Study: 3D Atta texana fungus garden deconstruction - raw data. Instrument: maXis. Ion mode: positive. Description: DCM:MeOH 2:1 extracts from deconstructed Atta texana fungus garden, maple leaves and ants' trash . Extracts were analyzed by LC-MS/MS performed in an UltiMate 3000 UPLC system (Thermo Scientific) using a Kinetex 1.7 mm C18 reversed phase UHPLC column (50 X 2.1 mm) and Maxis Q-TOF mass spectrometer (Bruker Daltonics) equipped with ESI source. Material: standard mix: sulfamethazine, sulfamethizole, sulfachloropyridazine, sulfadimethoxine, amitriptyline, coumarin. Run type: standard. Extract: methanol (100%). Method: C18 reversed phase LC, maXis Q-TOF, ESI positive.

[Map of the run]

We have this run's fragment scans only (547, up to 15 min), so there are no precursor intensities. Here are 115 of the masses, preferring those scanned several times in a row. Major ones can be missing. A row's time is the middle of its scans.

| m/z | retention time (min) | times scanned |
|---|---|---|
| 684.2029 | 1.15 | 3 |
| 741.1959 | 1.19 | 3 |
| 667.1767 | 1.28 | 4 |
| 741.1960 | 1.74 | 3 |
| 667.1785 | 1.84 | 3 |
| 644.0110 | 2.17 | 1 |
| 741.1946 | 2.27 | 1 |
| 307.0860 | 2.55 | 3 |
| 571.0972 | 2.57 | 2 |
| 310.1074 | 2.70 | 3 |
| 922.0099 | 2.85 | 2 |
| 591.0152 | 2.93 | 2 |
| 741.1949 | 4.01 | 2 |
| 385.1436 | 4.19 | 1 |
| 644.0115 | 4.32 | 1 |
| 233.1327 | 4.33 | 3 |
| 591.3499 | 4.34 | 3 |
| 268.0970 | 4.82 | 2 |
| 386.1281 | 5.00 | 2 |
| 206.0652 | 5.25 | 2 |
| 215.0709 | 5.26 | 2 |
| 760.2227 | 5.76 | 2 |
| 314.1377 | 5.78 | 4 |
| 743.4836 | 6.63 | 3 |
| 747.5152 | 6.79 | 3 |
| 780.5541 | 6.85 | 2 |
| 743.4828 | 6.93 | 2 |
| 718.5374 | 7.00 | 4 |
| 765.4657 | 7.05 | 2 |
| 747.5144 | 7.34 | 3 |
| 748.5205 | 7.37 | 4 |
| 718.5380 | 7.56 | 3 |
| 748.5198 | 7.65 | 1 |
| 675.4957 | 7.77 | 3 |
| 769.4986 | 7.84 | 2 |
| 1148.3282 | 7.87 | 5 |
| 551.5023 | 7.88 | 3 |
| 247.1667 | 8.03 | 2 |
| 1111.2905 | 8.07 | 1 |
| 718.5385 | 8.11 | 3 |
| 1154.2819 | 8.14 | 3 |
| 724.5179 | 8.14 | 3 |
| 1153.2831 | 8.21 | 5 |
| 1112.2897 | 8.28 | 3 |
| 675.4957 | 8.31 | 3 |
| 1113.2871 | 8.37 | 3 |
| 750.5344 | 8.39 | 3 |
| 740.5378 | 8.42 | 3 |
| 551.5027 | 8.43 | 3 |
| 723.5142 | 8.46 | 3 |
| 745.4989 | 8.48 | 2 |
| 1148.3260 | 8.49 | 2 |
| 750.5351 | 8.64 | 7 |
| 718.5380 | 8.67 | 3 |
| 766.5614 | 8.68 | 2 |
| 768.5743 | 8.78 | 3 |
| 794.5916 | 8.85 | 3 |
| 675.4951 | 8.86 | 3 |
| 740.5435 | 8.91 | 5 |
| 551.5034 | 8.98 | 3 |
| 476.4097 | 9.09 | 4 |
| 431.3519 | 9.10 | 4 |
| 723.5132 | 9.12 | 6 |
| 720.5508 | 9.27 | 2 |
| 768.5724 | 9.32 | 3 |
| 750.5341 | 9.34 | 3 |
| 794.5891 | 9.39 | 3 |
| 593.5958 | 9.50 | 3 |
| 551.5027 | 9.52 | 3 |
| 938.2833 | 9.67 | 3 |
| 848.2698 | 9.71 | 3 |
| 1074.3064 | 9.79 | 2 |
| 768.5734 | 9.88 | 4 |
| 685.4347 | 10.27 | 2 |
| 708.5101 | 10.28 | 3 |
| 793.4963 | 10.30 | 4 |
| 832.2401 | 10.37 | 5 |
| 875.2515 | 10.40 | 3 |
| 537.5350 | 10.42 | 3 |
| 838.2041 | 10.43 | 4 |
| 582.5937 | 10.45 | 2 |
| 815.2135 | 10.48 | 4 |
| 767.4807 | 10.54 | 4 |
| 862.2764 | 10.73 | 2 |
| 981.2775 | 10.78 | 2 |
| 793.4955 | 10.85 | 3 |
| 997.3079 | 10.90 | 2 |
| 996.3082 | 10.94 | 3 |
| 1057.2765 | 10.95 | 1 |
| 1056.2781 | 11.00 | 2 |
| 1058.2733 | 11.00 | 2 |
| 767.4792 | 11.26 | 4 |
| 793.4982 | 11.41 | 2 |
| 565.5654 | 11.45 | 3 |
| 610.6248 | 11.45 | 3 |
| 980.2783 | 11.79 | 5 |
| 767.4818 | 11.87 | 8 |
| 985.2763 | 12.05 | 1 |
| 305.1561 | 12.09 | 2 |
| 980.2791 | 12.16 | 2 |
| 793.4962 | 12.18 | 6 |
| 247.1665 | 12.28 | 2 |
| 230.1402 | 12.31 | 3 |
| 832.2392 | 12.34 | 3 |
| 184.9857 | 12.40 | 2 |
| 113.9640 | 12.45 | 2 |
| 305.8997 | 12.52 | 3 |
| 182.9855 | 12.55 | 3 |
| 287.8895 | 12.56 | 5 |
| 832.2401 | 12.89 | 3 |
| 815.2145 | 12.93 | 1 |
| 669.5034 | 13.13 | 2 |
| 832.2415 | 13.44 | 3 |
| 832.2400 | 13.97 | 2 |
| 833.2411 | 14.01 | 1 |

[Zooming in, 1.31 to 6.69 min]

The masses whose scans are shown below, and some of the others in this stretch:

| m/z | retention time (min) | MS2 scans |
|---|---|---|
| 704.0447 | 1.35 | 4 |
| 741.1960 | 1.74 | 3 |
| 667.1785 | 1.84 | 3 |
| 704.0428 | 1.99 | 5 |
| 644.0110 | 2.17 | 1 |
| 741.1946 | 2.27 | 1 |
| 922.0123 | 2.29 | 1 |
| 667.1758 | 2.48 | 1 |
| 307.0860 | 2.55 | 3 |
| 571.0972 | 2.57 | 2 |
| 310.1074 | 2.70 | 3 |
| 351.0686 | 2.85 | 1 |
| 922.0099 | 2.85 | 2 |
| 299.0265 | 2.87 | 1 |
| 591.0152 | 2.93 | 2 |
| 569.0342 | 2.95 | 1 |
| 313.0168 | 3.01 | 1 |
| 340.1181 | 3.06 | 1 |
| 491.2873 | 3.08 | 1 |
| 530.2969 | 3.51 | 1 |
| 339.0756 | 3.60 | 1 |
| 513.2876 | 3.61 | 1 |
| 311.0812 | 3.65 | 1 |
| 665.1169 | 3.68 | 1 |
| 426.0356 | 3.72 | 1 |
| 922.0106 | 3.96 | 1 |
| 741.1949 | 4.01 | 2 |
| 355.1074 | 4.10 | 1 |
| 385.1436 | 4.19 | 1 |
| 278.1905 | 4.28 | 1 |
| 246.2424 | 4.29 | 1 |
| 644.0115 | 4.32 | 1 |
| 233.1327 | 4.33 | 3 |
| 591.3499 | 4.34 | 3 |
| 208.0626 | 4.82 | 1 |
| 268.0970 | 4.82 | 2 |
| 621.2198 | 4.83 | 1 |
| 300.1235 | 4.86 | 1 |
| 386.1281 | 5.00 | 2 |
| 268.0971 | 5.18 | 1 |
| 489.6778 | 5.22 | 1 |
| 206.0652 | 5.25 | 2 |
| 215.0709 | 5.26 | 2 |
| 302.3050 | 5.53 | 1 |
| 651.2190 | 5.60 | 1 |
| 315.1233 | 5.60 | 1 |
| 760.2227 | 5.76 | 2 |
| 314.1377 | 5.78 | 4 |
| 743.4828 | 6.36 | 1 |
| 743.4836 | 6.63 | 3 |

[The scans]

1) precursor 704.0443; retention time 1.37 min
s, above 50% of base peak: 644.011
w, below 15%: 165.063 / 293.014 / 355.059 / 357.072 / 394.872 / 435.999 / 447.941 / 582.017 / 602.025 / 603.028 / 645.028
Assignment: Best formula C19H21ClF3N3O20 as [M+H]+; not identified further.
Peaks:
  165.063 C6H8F3N2+
  602.025 C19H15F3NO18+
  644.011 C18H18ClF3NO19+

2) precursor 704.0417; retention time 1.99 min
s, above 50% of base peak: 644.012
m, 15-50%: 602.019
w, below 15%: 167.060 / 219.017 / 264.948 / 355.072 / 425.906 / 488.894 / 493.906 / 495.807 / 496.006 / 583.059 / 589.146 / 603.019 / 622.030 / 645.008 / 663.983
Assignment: Ion C19H22ClF3N3O20+; neutral C19H21ClF3N3O20, RDBE 9; structure open.
Peaks:
  167.060 C11H7N2+
  488.894 C7H3ClFN2O20+
  644.012 C18H18ClF3NO19+
  645.008 C17H17ClF3N2O19+

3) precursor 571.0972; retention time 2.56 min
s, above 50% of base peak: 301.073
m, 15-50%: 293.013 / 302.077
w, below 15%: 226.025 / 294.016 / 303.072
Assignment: Tentative formulas, best first: C29H19N2O11+, score 0.12. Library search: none.

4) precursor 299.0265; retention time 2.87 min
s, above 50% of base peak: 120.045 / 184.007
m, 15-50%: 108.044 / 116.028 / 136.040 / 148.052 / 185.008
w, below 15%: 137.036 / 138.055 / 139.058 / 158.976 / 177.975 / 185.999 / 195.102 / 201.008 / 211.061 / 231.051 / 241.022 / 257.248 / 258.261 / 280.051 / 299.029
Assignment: Ion C10H11N4O3S2+, likely [M+H]+ of C10H10N4O3S2; structure open. Confidence 0.94. Class: Benzene and substituted derivatives.
Chance of each structure for C10H10N4O3S2 [M+H]+:
  Cc1nnc(NS(=O)(=O)c2ccc(NC=O)cc2)s1 (in silico), p=0.22
  something else, p=0.78
Peaks:
  108.044 C6H6NO+
  116.028 C3H6N3S+
  120.045 C7H6NO+
  136.040 C7H6NO2+
  138.055 C7H8NO2+
  139.058 C8H11S+
  184.007 C7H6NO3S+
  201.008 C5H5N4O3S+
  231.051 C10H7N4O3+
  241.022 C8H9N4OS2+
  299.029 precursor

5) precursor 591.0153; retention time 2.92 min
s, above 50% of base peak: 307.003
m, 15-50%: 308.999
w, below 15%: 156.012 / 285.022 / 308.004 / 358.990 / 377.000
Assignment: The ion is C20H18Cl2N8NaO4S2+. Confidence 0.97. Class: Benzene and substituted derivatives.

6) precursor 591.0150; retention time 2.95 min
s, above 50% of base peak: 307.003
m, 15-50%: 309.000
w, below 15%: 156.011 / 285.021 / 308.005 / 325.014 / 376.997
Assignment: The ion is C20H18Cl2N8NaO4S2+. Confidence 0.97. Class: Benzene and substituted derivatives.

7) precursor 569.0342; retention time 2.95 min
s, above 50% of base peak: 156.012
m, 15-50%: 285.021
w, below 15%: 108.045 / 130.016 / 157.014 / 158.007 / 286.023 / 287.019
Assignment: The ion is C20H19Cl2N8O4S2+. Confidence 1.00. Class: Benzene and substituted derivatives.
Peaks:
  108.045 C6H6NO+
  156.012 C6H6NO2S+

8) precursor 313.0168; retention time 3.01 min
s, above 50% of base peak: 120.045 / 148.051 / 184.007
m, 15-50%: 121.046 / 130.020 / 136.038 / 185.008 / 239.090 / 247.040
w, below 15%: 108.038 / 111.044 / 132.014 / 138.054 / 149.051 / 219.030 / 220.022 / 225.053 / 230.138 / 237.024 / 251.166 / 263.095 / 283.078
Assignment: Ion C11H10ClN4O3S+, likely [M+H]+ of C11H9ClN4O3S; structure open. Confidence 0.92. Class: Benzene and substituted derivatives.
Chance of each structure for C11H9ClN4O3S [M+H]+:
  N-[4-[(6-chloropyridazin-3-yl)sulfamoyl]phenyl]formamide, O=CNc1ccc(S(=O)(=O)Nc2ccc(Cl)nn2)cc1 (in silico), p=0.23
  something else, p=0.77
Peaks:
  111.044 C6H7O2+
  120.045 C7H6NO+
  136.038 C7H6NO2+
  138.054 C5H6N4O+•
  148.051 C7H6N3O+
  184.007 C7H6NO3S+
  225.053 C9H10ClN4O+
  247.040 C11H9N3O2S+•

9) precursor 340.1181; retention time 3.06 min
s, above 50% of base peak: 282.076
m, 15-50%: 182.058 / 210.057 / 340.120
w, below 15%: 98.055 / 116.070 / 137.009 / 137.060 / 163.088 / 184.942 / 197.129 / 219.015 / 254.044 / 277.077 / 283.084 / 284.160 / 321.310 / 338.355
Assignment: Small ions: 137.060 C8H9O2+, 116.070 C5H10NO2+. Formula: undetermined. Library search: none.

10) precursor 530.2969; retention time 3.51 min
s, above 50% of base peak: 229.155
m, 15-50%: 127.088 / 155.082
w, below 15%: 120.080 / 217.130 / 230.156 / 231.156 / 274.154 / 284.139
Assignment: The ion is C27H40N5O6+. Confidence 1.00. Class: Polypeptides.
Peaks:
  155.082 C7H11N2O2+
  229.155 C11H21N2O3+
  274.154 C15H20N3O2+
  284.139 C16H18N3O2+

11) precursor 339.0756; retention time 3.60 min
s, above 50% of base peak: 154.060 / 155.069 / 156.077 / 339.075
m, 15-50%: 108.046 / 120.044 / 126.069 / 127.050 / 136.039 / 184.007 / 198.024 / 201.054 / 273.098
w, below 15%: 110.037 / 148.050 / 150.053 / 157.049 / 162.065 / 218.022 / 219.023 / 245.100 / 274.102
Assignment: Ion C13H15N4O5S+, likely [M+H]+ of C13H14N4O5S; structure open. Confidence 0.97. Class: Benzene and substituted derivatives.
Chance of each structure for C13H14N4O5S [M+H]+:
  COc1cc(NS(=O)(=O)c2ccc(NC=O)cc2)nc(OC)n1, p=0.49
  COc1cc(OC)nc(NS(=O)(=O)c2ccc(NC=O)cc2)n1 (in silico), p=0.06
  something else, p=0.45
Peaks:
  120.044 C7H6NO+
  127.050 C5H7N2O2+
  136.039 C7H6NO2+
  148.050 C7H6N3O+
  154.060 C6H8N3O2+
  155.069 C6H9N3O2+•
  156.077 C6H10N3O2+
  157.049 C7H9O4+
  184.007 C7H6NO3S+
  198.024 C11H6N2S+•
  273.098 C13H13N4O3+
  339.075 precursor

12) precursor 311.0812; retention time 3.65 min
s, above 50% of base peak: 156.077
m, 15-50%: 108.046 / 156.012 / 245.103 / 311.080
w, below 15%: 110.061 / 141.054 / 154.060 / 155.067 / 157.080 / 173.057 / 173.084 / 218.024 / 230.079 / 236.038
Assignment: Likely Sulfadimethoxine, COc1cc(NS(=O)(=O)c2ccc(N)cc2)nc(OC)n1 (C12H14N4O4S, [M+H]+). Confidence 0.77. Class: Benzene and substituted derivatives.
Chance of each structure for C12H14N4O4S [M+H]+:
  Sulfadimethoxine, COc1cc(NS(=O)(=O)c2ccc(N)cc2)nc(OC)n1, p=0.77
  sulphamoprine, COc1cc(OC)nc(NS(=O)(=O)c2ccc(N)cc2)n1, p=0.09
  Sulfadoxine, COc1ncnc(NS(=O)(=O)c2ccc(N)cc2)c1OC, p=0.05
  something else, p=0.09
Peaks:
  141.054 C7H9O3+
  156.012 C6H6NO2S+
  156.077 C6H10N3O2+
  230.079 C11H10N4O2+•
  236.038 C11H10NO3S+
  245.103 C12H13N4O2+
  311.080 precursor

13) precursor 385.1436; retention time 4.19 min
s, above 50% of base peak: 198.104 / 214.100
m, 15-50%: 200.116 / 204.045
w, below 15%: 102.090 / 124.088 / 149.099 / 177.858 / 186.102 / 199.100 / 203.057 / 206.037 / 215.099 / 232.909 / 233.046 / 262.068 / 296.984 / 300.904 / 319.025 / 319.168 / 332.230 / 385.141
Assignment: Tentative composition C18H21N6O2S+. Confidence 0.52.
Peaks:
  186.102 C11H12N3+
  198.104 C14H14O+•
  199.100 C8H15N4S+
  203.057 C9H7N4O2+
  214.100 C9H16N3OS+
  385.141 precursor

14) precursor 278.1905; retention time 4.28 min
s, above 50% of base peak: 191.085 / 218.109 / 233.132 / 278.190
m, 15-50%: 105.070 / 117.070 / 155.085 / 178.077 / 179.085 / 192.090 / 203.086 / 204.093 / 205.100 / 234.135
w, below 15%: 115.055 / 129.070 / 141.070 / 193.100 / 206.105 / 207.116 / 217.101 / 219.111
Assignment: The ion is C20H24N+. Confidence 1.00. Class: Dibenzocycloheptenes.
Peaks:
  105.070 C8H9+
  115.055 C9H7+
  117.070 C9H9+
  129.070 C10H9+
  141.070 C11H9+
  155.085 C12H11+
  178.077 C14H10+•
  179.085 C14H11+
  191.085 C15H11+
  204.093 C16H12+•
  205.100 C16H13+
  207.116 C16H15+
  218.109 C17H14+•
  233.132 C18H17+
  278.190 precursor

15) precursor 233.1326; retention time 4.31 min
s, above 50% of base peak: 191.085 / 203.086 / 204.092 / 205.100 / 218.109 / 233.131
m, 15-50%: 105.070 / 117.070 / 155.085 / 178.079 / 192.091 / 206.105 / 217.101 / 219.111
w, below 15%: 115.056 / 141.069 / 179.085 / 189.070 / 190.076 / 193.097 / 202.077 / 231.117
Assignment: The ion is C18H17+. Confidence 1.00. Class: Dibenzocycloheptenes.
Peaks:
  105.070 C8H9+
  117.070 C9H9+
  141.069 C11H9+
  155.085 C12H11+
  189.070 C15H9+
  191.085 C15H11+
  203.086 C16H11+
  204.092 C16H12+•
  205.100 C16H13+
  217.101 C17H13+
  218.109 C17H14+•
  233.131 precursor

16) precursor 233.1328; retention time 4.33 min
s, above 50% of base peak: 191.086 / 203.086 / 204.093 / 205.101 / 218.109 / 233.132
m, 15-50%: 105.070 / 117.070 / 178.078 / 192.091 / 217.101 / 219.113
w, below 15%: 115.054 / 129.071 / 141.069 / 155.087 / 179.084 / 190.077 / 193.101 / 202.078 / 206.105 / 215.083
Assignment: The ion is C18H17+. Confidence 1.00. Class: Dibenzocycloheptenes.
Peaks:
  105.070 C8H9+
  115.054 C9H7+
  117.070 C9H9+
  129.071 C10H9+
  141.069 C11H9+
  178.078 C14H10+•
  190.077 C15H10+•
  191.086 C15H11+
  193.101 C15H13+
  203.086 C16H11+
  204.093 C16H12+•
  205.101 C16H13+
  217.101 C17H13+
  218.109 C17H14+•
  233.132 precursor

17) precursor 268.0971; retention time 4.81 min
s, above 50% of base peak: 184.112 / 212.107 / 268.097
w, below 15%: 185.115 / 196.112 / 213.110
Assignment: The ion is C16H14NO3+. Confidence 0.99. Class: Coumarins and derivatives.
Peaks:
  184.112 C13H14N+
  196.112 C14H14N+
  212.107 C14H14NO+
  268.097 precursor

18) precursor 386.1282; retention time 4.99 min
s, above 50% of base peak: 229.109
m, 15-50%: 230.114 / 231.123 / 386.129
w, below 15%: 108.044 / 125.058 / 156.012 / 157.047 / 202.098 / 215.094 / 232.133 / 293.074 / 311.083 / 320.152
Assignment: Ion C18H20N5O3S+, likely [M+H]+ of C18H19N5O3S; structure open. Confidence 0.97.
Chance of each structure for C18H19N5O3S [M+H]+:
  Nc1ccc(S(=O)(=O)Nc2nc3ccccc3nc2N2CCOCC2)cc1, p=0.11
  something else, p=0.89
Peaks:
  108.044 C6H6NO+
  156.012 C6H6NO2S+
  229.109 C12H13N4O+
  231.123 C12H15N4O+
  232.133 C14H18NO2+
  386.129 precursor

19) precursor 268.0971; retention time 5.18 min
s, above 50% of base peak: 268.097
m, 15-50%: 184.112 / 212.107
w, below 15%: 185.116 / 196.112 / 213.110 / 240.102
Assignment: The ion is C16H14NO3+. Confidence 0.99. Class: Coumarins and derivatives.
Peaks:
  184.112 C13H14N+
  196.112 C14H14N+
  212.107 C14H14NO+
  240.102 C15H14NO2+
  268.097 precursor

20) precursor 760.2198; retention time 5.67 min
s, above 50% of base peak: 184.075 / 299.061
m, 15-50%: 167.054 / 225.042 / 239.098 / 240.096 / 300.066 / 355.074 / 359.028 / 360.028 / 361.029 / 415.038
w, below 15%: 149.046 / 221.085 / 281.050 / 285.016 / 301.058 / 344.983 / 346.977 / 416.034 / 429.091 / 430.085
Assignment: Small ions: 149.046 C6H5N4O+. Formula: undetermined. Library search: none.

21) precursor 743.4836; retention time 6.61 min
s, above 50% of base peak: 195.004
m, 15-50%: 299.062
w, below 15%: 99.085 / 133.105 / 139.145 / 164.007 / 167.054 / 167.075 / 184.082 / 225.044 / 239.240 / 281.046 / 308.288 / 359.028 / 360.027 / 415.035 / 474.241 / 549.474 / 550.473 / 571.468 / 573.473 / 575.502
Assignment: Tentative composition C38H73NaO10P+.

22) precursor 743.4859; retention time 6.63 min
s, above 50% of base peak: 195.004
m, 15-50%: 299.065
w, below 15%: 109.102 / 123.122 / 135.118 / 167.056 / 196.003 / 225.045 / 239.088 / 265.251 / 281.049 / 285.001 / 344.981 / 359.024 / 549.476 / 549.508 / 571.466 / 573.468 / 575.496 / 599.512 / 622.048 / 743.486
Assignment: Ion C38H73NaO10P+, likely [M+Na]+ of C38H73O10P; structure open. A better scan would help confirm this. Confidence 0.91.
Peaks:
  135.118 C10H15+
  195.004 C3H9NaO6P+
  239.088 C10H16NaO5+
  299.065 C11H17NaO6P+
  743.486 precursor

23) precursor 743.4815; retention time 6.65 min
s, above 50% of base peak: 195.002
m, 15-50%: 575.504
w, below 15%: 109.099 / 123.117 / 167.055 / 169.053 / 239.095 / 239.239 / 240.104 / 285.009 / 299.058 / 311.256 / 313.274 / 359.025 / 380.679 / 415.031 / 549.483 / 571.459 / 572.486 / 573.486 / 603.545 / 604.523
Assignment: Ion C38H73NaO10P+, likely [M+Na]+ of C38H73O10P; structure open. Confidence 0.98. Class: Glycerophospholipids.
Peaks:
  123.117 C9H15+
  167.055 C5H11O6+
  195.002 C3H9NaO6P+
  311.256 C17H36NaO3+
  313.274 C19H37O3+
  549.483 C33H66NaO4+
  575.504 C37H67O4+

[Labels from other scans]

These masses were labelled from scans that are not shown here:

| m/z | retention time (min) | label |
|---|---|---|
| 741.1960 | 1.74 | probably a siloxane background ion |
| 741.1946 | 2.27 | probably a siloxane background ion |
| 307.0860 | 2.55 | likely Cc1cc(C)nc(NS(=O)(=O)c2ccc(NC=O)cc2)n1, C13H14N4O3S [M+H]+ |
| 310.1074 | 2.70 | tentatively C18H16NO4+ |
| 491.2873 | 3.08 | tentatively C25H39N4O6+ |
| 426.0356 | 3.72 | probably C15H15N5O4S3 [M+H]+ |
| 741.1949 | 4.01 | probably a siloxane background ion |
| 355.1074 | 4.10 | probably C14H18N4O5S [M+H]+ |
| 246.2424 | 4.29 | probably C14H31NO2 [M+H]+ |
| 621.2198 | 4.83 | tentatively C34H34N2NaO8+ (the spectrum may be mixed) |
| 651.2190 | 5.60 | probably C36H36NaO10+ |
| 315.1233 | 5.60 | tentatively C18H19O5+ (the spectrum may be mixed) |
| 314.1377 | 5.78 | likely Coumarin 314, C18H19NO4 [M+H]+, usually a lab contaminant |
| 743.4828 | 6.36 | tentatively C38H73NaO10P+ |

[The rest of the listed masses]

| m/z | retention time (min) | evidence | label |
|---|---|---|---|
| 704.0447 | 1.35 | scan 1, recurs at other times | probably C19H21ClF3N3O20 [M+H]+ (perhaps background, or a peak's tail) |
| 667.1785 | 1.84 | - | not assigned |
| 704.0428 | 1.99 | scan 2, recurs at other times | C19H22ClF3N3O20+ (perhaps background, or a peak's tail) |
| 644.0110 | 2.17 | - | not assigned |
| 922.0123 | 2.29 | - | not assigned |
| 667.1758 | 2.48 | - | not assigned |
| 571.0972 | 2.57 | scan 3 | not assigned |
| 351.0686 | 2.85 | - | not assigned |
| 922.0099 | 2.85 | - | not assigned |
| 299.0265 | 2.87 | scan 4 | probably C10H10N4O3S2 [M+H]+ |
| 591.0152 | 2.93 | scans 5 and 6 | C20H18Cl2N8NaO4S2+ |
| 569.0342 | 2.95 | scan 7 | C20H19Cl2N8O4S2+ |
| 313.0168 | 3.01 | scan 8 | probably C11H9ClN4O3S [M+H]+ |
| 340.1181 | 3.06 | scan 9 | not assigned |
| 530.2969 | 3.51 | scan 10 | C27H40N5O6+ |
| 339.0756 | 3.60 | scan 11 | probably C13H14N4O5S [M+H]+ |
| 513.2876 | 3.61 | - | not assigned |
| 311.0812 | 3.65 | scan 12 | likely Sulfadimethoxine, C12H14N4O4S [M+H]+, often an added standard |
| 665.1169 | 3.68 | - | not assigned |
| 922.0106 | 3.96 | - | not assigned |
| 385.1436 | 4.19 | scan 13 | tentatively C18H21N6O2S+ |
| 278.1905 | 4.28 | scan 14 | C20H24N+ |
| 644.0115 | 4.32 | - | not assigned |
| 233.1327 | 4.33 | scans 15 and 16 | C18H17+ |
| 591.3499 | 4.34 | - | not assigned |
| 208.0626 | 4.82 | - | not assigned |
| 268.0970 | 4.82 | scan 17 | C16H14NO3+ |
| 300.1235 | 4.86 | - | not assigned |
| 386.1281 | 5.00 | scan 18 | probably C18H19N5O3S [M+H]+ |
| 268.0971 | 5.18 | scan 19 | C16H14NO3+ |
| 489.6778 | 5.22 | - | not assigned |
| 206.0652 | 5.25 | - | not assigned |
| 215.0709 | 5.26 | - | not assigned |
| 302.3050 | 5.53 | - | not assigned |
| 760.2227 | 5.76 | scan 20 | not assigned |
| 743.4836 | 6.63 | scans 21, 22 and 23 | probably C38H73O10P [M+Na]+ |